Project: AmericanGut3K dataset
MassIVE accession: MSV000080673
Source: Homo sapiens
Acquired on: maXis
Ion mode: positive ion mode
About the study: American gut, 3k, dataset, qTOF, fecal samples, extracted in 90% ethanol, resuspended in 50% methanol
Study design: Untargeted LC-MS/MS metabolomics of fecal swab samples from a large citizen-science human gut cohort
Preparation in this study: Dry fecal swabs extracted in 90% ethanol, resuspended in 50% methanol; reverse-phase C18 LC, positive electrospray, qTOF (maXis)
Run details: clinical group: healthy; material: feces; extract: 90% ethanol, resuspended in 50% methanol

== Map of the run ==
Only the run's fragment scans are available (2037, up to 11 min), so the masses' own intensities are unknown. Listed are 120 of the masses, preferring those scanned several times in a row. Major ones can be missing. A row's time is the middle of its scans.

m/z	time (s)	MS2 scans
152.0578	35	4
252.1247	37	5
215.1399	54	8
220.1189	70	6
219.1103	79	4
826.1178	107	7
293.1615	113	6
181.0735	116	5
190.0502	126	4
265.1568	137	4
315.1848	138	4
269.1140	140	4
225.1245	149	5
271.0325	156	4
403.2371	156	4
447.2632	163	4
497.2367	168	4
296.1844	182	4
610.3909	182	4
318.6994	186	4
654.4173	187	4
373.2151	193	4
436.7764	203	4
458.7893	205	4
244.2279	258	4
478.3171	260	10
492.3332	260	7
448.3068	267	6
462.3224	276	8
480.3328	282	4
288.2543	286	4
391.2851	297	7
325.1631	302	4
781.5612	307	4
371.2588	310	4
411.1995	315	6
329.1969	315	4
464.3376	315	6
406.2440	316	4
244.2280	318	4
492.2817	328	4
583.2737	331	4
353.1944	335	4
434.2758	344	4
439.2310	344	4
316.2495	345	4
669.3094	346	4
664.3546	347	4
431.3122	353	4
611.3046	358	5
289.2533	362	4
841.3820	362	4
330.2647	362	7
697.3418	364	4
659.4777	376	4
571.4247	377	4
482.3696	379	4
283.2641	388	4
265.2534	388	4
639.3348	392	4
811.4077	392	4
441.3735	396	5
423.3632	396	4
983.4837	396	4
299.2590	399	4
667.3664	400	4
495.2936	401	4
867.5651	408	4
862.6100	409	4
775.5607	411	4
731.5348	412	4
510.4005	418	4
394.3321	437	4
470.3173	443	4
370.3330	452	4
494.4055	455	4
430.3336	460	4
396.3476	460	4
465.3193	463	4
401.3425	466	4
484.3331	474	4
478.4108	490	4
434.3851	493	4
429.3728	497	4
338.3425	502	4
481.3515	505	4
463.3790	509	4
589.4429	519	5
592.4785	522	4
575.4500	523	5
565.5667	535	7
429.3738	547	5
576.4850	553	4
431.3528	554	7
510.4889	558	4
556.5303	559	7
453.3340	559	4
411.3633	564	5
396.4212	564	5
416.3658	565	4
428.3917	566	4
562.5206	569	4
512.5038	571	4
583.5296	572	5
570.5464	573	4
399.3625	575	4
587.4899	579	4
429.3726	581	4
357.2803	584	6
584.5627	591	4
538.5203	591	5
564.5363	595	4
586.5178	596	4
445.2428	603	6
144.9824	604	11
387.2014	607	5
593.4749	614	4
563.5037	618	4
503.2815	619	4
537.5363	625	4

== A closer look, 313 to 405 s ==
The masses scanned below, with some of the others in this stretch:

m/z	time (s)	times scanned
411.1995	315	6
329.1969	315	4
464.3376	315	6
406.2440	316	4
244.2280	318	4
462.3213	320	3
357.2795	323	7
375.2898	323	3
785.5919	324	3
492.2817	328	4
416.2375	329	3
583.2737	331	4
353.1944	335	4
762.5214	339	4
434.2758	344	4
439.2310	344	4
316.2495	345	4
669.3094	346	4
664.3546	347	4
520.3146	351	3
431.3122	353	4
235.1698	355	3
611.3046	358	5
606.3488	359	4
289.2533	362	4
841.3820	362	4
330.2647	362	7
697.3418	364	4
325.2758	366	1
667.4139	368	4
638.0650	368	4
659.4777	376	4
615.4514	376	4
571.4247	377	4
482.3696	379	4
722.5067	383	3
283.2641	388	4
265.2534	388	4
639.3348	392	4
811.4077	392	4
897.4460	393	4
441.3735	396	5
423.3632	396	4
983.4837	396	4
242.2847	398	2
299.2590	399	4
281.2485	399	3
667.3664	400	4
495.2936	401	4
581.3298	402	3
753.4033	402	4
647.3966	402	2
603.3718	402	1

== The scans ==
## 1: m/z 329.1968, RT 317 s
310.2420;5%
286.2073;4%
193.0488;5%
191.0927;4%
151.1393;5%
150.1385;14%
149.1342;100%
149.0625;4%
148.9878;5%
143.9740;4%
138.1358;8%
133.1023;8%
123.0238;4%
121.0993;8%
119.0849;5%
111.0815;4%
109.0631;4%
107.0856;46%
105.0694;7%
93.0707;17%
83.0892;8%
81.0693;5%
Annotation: Likely formula C17H28O6 ([M+H]+, ion C17H29O6+). This scan alone may not settle the call.
Peak assignments: 191.0927 = C8H15O5+; 149.1342 = C11H17+; 133.1023 = C10H13+; 119.0849 = C9H11+; 111.0815 = C7H11O+; 107.0856 = C8H11+; 105.0694 = C8H9+; 93.0707 = C7H9+; 81.0693 = C6H9+

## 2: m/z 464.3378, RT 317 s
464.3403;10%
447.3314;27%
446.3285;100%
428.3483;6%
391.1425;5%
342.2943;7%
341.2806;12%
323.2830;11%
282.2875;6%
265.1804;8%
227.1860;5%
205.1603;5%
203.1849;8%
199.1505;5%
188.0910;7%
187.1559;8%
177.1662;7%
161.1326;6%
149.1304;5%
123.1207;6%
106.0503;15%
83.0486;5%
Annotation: Tentative composition C27H46NO5+. Class: Steroids and steroid derivatives.
Candidates for C27H45NO5 [M+H]+, with the chance of each: CC1CCC2N(C1)CC1C(C(O)CC3(O)C1CC1C3CC(O)C3CC(O)CCC31C)C2(C)O (21%); other (79%)
Peak assignments: 464.3403 = C27H46NO5+ precursor; 446.3285 = C27H44NO4+ (loss of H2O); 265.1804 = C16H25O3+; 205.1603 = C14H21O+; 199.1505 = C15H19+; 188.0910 = C8H14NO4+; 177.1662 = C13H21+; 161.1326 = C12H17+; 106.0503 = C3H8NO3+; 83.0486 = C5H7O+

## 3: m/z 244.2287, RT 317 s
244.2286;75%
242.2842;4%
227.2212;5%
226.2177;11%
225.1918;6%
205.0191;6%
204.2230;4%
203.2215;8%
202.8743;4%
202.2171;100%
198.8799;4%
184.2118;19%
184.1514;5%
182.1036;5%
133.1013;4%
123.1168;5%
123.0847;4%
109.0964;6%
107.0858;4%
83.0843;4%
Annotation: [M+H]+ of C14H29NO2; a weak lead is N-lauroylethanolamine, CCCCCCCCCCCC(=O)NCCO or something close to it. This scan alone may not settle the call.
Candidates for C14H29NO2 [M+H]+, with the chance of each: N-lauroylethanolamine, CCCCCCCCCCCC(=O)NCCO (40%); other (60%)
Peak assignments: 244.2286 = C14H30NO2+ precursor; 226.2177 = C14H28NO+ (loss of H2O); 202.2171 = C12H28NO+ (loss of C2H2O); 123.1168 = C9H15+; 107.0858 = C8H11+

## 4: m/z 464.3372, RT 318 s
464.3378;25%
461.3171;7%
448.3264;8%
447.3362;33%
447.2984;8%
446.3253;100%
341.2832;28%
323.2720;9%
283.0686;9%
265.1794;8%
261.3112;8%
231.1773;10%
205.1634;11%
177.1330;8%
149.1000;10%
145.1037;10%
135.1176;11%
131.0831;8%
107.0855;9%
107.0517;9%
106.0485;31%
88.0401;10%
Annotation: Tentative composition C27H46NO5+.
Candidates for C27H45NO5 [M+H]+, with the chance of each: CC1CCC2N(C1)CC1C(C(O)CC3(O)C1CC1C3CC(O)C3CC(O)CCC31C)C2(C)O (21%); other (79%)
Peak assignments: 464.3378 = C27H46NO5+ precursor; 446.3253 = C27H44NO4+ (loss of H2O); 341.2832 = C24H37O+; 323.2720 = C24H35+; 265.1794 = C16H25O3+; 231.1773 = C16H23O+; 135.1176 = C10H15+; 107.0855 = C8H11+; 88.0401 = C3H6NO2+

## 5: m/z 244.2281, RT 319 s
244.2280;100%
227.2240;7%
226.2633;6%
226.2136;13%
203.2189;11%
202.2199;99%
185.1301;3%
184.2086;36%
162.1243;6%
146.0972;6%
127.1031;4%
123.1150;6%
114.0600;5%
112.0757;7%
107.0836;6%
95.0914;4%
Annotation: Composition C14H30NO2+; not identified further. This scan alone may not settle the call. Much of the strong signal is not assigned to this ion.

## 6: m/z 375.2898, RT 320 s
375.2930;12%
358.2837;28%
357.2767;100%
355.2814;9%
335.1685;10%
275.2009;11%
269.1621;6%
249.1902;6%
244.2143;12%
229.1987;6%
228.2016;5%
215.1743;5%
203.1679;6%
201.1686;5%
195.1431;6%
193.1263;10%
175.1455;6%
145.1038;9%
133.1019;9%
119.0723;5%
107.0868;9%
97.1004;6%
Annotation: Composition C24H39O3+; not identified further.

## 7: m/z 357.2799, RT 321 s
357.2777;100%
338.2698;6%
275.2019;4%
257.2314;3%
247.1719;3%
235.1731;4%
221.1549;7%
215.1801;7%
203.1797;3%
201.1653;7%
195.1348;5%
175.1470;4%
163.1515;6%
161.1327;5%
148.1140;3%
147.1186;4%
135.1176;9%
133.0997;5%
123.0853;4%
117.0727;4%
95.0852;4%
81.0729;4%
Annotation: Composition C24H37O2+; not identified further. May be an in-source fragment.

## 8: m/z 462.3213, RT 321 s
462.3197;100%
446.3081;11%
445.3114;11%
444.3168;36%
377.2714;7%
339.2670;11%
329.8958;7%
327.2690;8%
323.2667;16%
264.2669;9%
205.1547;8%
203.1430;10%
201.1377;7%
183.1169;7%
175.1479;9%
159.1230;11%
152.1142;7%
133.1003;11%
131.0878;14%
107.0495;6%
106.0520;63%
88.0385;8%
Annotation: Composition C27H44NO5+; not identified further.

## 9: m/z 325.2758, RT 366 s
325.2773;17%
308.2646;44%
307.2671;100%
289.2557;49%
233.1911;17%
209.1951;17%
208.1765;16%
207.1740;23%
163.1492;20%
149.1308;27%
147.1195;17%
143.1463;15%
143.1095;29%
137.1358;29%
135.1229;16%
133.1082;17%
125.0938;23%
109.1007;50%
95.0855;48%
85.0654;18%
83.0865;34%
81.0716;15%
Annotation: Tentative composition C20H37O3+.

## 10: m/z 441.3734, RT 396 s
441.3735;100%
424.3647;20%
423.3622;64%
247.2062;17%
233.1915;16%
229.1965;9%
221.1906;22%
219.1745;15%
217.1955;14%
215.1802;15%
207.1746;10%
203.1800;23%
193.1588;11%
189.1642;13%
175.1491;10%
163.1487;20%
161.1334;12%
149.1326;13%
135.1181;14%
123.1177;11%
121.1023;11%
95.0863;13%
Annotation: C30H48O2, [M+H]+: Soyaspongenol C or an isomer (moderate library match). CC1(C)C=CC2(C)CCC3(C)C(=CCC4C5(C)CCC(O)C(C)(CO)C5CCC43C)C2C1.
Peak assignments: 441.3735 = C30H49O2+ precursor; 423.3622 = C30H47O+ (loss of H2O); 247.2062 = C17H27O+; 233.1915 = C16H25O+; 229.1965 = C17H25+; 221.1906 = C15H25O+; 219.1745 = C15H23O+; 217.1955 = C16H25+; 215.1802 = C16H23+; 203.1800 = C15H23+; 189.1642 = C14H21+; 175.1491 = C13H19+; 163.1487 = C12H19+; 161.1334 = C12H17+; 149.1326 = C11H17+; 135.1181 = C10H15+; 123.1177 = C9H15+; 121.1023 = C9H13+; 95.0863 = C7H11+

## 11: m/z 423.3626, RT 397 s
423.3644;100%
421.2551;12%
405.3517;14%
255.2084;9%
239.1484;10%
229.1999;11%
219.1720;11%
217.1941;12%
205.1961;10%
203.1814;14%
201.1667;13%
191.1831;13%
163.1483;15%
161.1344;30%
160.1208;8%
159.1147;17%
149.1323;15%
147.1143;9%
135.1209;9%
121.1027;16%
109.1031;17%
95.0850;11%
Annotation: Comes out with scan 10, and together they fit one molecule, C30H48O2, as [M+H]+ there and [M+H-H2O]+ here. That would make the ion C30H47O+.
Peak assignments: 423.3644 = C30H47O+ precursor; 405.3517 = C30H45+ (loss of H2O); 217.1941 = C16H25+; 205.1961 = C15H25+; 203.1814 = C15H23+; 163.1483 = C12H19+; 161.1344 = C12H17+; 149.1323 = C11H17+; 121.1027 = C9H13+; 109.1031 = C8H13+; 95.0850 = C7H11+

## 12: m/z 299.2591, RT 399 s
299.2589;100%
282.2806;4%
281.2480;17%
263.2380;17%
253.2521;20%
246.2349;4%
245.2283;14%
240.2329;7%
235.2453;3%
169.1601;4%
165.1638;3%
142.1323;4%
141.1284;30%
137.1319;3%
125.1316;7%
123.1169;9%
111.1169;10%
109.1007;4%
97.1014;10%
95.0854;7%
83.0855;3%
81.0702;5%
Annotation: Composition C18H35O3+; not identified further.
Peak assignments: 299.2589 = C18H35O3+ precursor; 281.2480 = C18H33O2+ (loss of H2O); 263.2380 = C18H31O+ (loss of 2 H2O); 253.2521 = C17H33O+ (loss of CH2O2); 245.2283 = C18H29+ (loss of 3 H2O); 169.1601 = C11H21O+; 165.1638 = C12H21+; 141.1284 = C9H17O+; 137.1319 = C10H17+; 125.1316 = C9H17+; 123.1169 = C9H15+; 111.1169 = C8H15+; 109.1007 = C8H13+; 97.1014 = C7H13+; 95.0854 = C7H11+; 83.0855 = C6H11+; 81.0702 = C6H9+

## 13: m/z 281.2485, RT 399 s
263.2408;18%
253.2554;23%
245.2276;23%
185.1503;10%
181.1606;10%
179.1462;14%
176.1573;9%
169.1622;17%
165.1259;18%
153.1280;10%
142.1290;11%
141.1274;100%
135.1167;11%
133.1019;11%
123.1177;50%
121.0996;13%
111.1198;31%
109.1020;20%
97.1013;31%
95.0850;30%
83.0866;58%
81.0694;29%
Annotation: Composition C18H33O2+; not identified further.
Peak assignments: 253.2554 = C17H33O+ (loss of CO); 245.2276 = C18H29+ (loss of 2 H2O); 181.1606 = C12H21O+; 153.1280 = C10H17O+; 141.1274 = C9H17O+; 135.1167 = C10H15+; 133.1019 = C10H13+; 123.1177 = C9H15+; 109.1020 = C8H13+; 97.1013 = C7H13+; 95.0850 = C7H11+; 83.0866 = C6H11+; 81.0694 = C6H9+

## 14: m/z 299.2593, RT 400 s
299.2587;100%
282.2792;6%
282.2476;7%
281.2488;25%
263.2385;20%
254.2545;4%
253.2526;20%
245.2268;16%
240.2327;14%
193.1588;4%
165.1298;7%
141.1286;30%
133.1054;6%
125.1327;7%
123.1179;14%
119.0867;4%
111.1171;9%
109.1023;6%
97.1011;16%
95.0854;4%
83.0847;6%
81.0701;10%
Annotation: Composition C18H35O3+; not identified further.
Peak assignments: 299.2587 = C18H35O3+ precursor; 281.2488 = C18H33O2+ (loss of H2O); 263.2385 = C18H31O+ (loss of 2 H2O); 253.2526 = C17H33O+ (loss of CH2O2); 245.2268 = C18H29+ (loss of 3 H2O); 141.1286 = C9H17O+; 125.1327 = C9H17+; 123.1179 = C9H15+; 119.0867 = C9H11+; 111.1171 = C8H15+; 109.1023 = C8H13+; 97.1011 = C7H13+; 95.0854 = C7H11+; 83.0847 = C6H11+; 81.0701 = C6H9+

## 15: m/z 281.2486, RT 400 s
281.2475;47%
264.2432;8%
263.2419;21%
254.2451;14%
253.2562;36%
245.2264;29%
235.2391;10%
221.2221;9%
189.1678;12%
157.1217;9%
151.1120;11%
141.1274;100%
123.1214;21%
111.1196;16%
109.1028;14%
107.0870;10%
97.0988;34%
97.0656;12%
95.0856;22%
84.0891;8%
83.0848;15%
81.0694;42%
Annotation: Composition C18H33O2+; not identified further.
Peak assignments: 281.2475 = C18H33O2+ precursor; 245.2264 = C18H29+ (loss of 2 H2O); 157.1217 = C9H17O2+; 151.1120 = C10H15O+; 141.1274 = C9H17O+; 109.1028 = C8H13+; 107.0870 = C8H11+; 97.0656 = C6H9O+; 95.0856 = C7H11+; 83.0848 = C6H11+; 81.0694 = C6H9+

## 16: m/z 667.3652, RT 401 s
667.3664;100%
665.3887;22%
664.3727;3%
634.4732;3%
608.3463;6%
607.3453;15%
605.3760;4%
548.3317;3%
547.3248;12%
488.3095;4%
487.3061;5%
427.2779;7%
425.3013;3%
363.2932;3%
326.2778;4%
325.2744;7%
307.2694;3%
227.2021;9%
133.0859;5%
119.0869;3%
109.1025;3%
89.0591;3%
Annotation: Precursor loses C2H4O2 to 607.3453, C6H12O6 to 487.3061. Low-mass fragments fit 119.0869 C9H11+, 109.1025 C8H13+, 89.0591 C4H9O2+.

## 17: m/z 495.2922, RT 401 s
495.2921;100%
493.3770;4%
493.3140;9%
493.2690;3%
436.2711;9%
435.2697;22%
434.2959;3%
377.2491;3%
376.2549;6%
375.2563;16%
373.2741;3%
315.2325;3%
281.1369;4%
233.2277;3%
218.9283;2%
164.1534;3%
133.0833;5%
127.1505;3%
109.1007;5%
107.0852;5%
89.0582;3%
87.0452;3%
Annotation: Tentative composition C25H44NaO8+. This scan alone may not settle the call.
Peak assignments: 495.2921 = C25H44NaO8+ precursor; 435.2697 = C23H40NaO6+ (loss of C2H4O2); 375.2563 = C23H35O4+; 315.2325 = C19H32NaO2+; 281.1369 = C13H22NaO5+; 233.2277 = C17H29+; 107.0852 = C8H11+; 87.0452 = C4H7O2+

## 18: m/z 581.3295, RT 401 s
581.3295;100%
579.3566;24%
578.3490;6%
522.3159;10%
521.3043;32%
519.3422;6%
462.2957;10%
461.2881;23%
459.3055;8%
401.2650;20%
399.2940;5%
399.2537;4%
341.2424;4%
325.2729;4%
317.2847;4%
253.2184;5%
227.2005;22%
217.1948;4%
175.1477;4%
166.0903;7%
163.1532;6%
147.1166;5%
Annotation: Tentative composition C31H49O10+. This scan alone may not settle the call.

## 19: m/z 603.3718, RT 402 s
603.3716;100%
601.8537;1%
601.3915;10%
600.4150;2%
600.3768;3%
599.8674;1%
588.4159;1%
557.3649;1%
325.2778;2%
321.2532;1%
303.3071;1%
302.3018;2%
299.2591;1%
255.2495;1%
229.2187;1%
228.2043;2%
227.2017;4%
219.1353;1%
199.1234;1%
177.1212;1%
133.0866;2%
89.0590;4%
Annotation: Tentative composition C29H56NaO11+. Another ion of the same compound would help confirm this.

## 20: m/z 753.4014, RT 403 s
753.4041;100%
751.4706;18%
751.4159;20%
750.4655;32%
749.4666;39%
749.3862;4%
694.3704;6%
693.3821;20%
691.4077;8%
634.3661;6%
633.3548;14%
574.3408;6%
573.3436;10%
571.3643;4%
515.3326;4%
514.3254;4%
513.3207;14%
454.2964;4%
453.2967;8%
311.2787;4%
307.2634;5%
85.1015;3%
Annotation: Precursor loses C2H4O2 to 693.3821, C6H12O6 to 573.3436. Low-mass fragments fit 85.1015 C6H13+.

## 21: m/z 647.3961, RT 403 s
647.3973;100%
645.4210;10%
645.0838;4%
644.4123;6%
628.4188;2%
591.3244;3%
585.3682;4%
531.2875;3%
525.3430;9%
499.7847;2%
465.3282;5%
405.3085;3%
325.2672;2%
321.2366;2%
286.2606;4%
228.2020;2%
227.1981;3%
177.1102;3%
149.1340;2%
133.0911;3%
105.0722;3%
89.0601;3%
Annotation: Low-mass fragments fit 149.1340 C11H17+, 89.0601 C4H9O2+. Possible markers: 89.0601 (polyethylene glycol unit).

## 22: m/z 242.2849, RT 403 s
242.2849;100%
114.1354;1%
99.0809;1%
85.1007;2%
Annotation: Composition C16H36N+; not identified further.
Peak assignments: 242.2849 = C16H36N+ precursor; 85.1007 = C6H13+

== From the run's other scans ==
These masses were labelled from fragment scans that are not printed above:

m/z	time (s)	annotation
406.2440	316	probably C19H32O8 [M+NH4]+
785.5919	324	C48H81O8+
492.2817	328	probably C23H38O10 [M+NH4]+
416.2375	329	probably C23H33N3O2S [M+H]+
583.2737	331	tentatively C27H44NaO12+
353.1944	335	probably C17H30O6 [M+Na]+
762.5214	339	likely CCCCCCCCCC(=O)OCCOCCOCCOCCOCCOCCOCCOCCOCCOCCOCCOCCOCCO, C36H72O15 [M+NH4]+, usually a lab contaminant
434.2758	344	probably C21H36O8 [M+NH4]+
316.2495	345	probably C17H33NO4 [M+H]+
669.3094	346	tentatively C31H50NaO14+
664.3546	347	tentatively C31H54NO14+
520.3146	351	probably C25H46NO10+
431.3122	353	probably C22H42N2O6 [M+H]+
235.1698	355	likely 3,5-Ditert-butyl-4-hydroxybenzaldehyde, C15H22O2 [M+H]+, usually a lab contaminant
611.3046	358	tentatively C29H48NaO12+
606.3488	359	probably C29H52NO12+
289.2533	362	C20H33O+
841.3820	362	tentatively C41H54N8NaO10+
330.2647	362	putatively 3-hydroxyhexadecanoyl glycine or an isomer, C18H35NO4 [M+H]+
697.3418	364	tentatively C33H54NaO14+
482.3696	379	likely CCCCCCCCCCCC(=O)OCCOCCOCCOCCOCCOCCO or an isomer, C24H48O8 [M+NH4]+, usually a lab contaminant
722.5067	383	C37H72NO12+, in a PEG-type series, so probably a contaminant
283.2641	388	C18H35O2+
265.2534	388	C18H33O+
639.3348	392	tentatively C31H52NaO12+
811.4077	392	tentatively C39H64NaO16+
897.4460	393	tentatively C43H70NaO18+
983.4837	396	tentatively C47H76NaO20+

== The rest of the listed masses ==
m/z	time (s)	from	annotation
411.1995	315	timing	probably [M+Na]+ of the molecule that gives 406.2440 (C19H32O8)
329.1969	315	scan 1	probably C17H28O6 [M+H]+
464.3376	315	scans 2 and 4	tentatively C27H46NO5+
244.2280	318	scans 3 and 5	tentatively N-lauroylethanolamine or an isomer, C14H29NO2 [M+H]+
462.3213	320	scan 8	probably C27H44NO5+
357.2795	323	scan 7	probably C24H37O2+
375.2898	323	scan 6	probably C24H39O3+
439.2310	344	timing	probably [M+Na]+ of the molecule that gives 434.2758 (C21H36O8)
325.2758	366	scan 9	tentatively C20H37O3+
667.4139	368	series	likely an ethoxylated polymer, in a series 44.026 Da apart in neutral mass
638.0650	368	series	likely an ethoxylated polymer, in a series 44.026 Da apart in neutral mass
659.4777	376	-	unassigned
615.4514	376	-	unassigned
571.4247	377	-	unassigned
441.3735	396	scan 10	tentatively Soyaspongenol C or an isomer, C30H48O2 [M+H]+
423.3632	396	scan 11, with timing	probably [M+H-H2O]+ of the molecule that gives 441.3735 (tentatively Soyaspongenol C or an isomer)
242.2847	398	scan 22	C16H36N+
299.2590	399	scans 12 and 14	C18H35O3+
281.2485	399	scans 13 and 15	C18H33O2+
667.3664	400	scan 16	unassigned
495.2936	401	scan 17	tentatively C25H44NaO8+
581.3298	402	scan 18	tentatively C31H49O10+
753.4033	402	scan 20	unassigned
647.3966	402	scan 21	unassigned
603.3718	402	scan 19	tentatively C29H56NaO11+

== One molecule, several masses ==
- At 316 s, 2 masses probably come from one molecule, C19H32O8: 406.2440 [M+NH4]+ and 411.1995 [M+Na]+.
- At 344 s, 2 masses probably come from one molecule, C21H36O8: 434.2758 [M+NH4]+ and 439.2310 [M+Na]+.
- At 396 s, 2 masses probably come from one molecule, tentatively Soyaspongenol C or an isomer (C30H48O2): 441.3735 [M+H]+ and 423.3632 [M+H-H2O]+.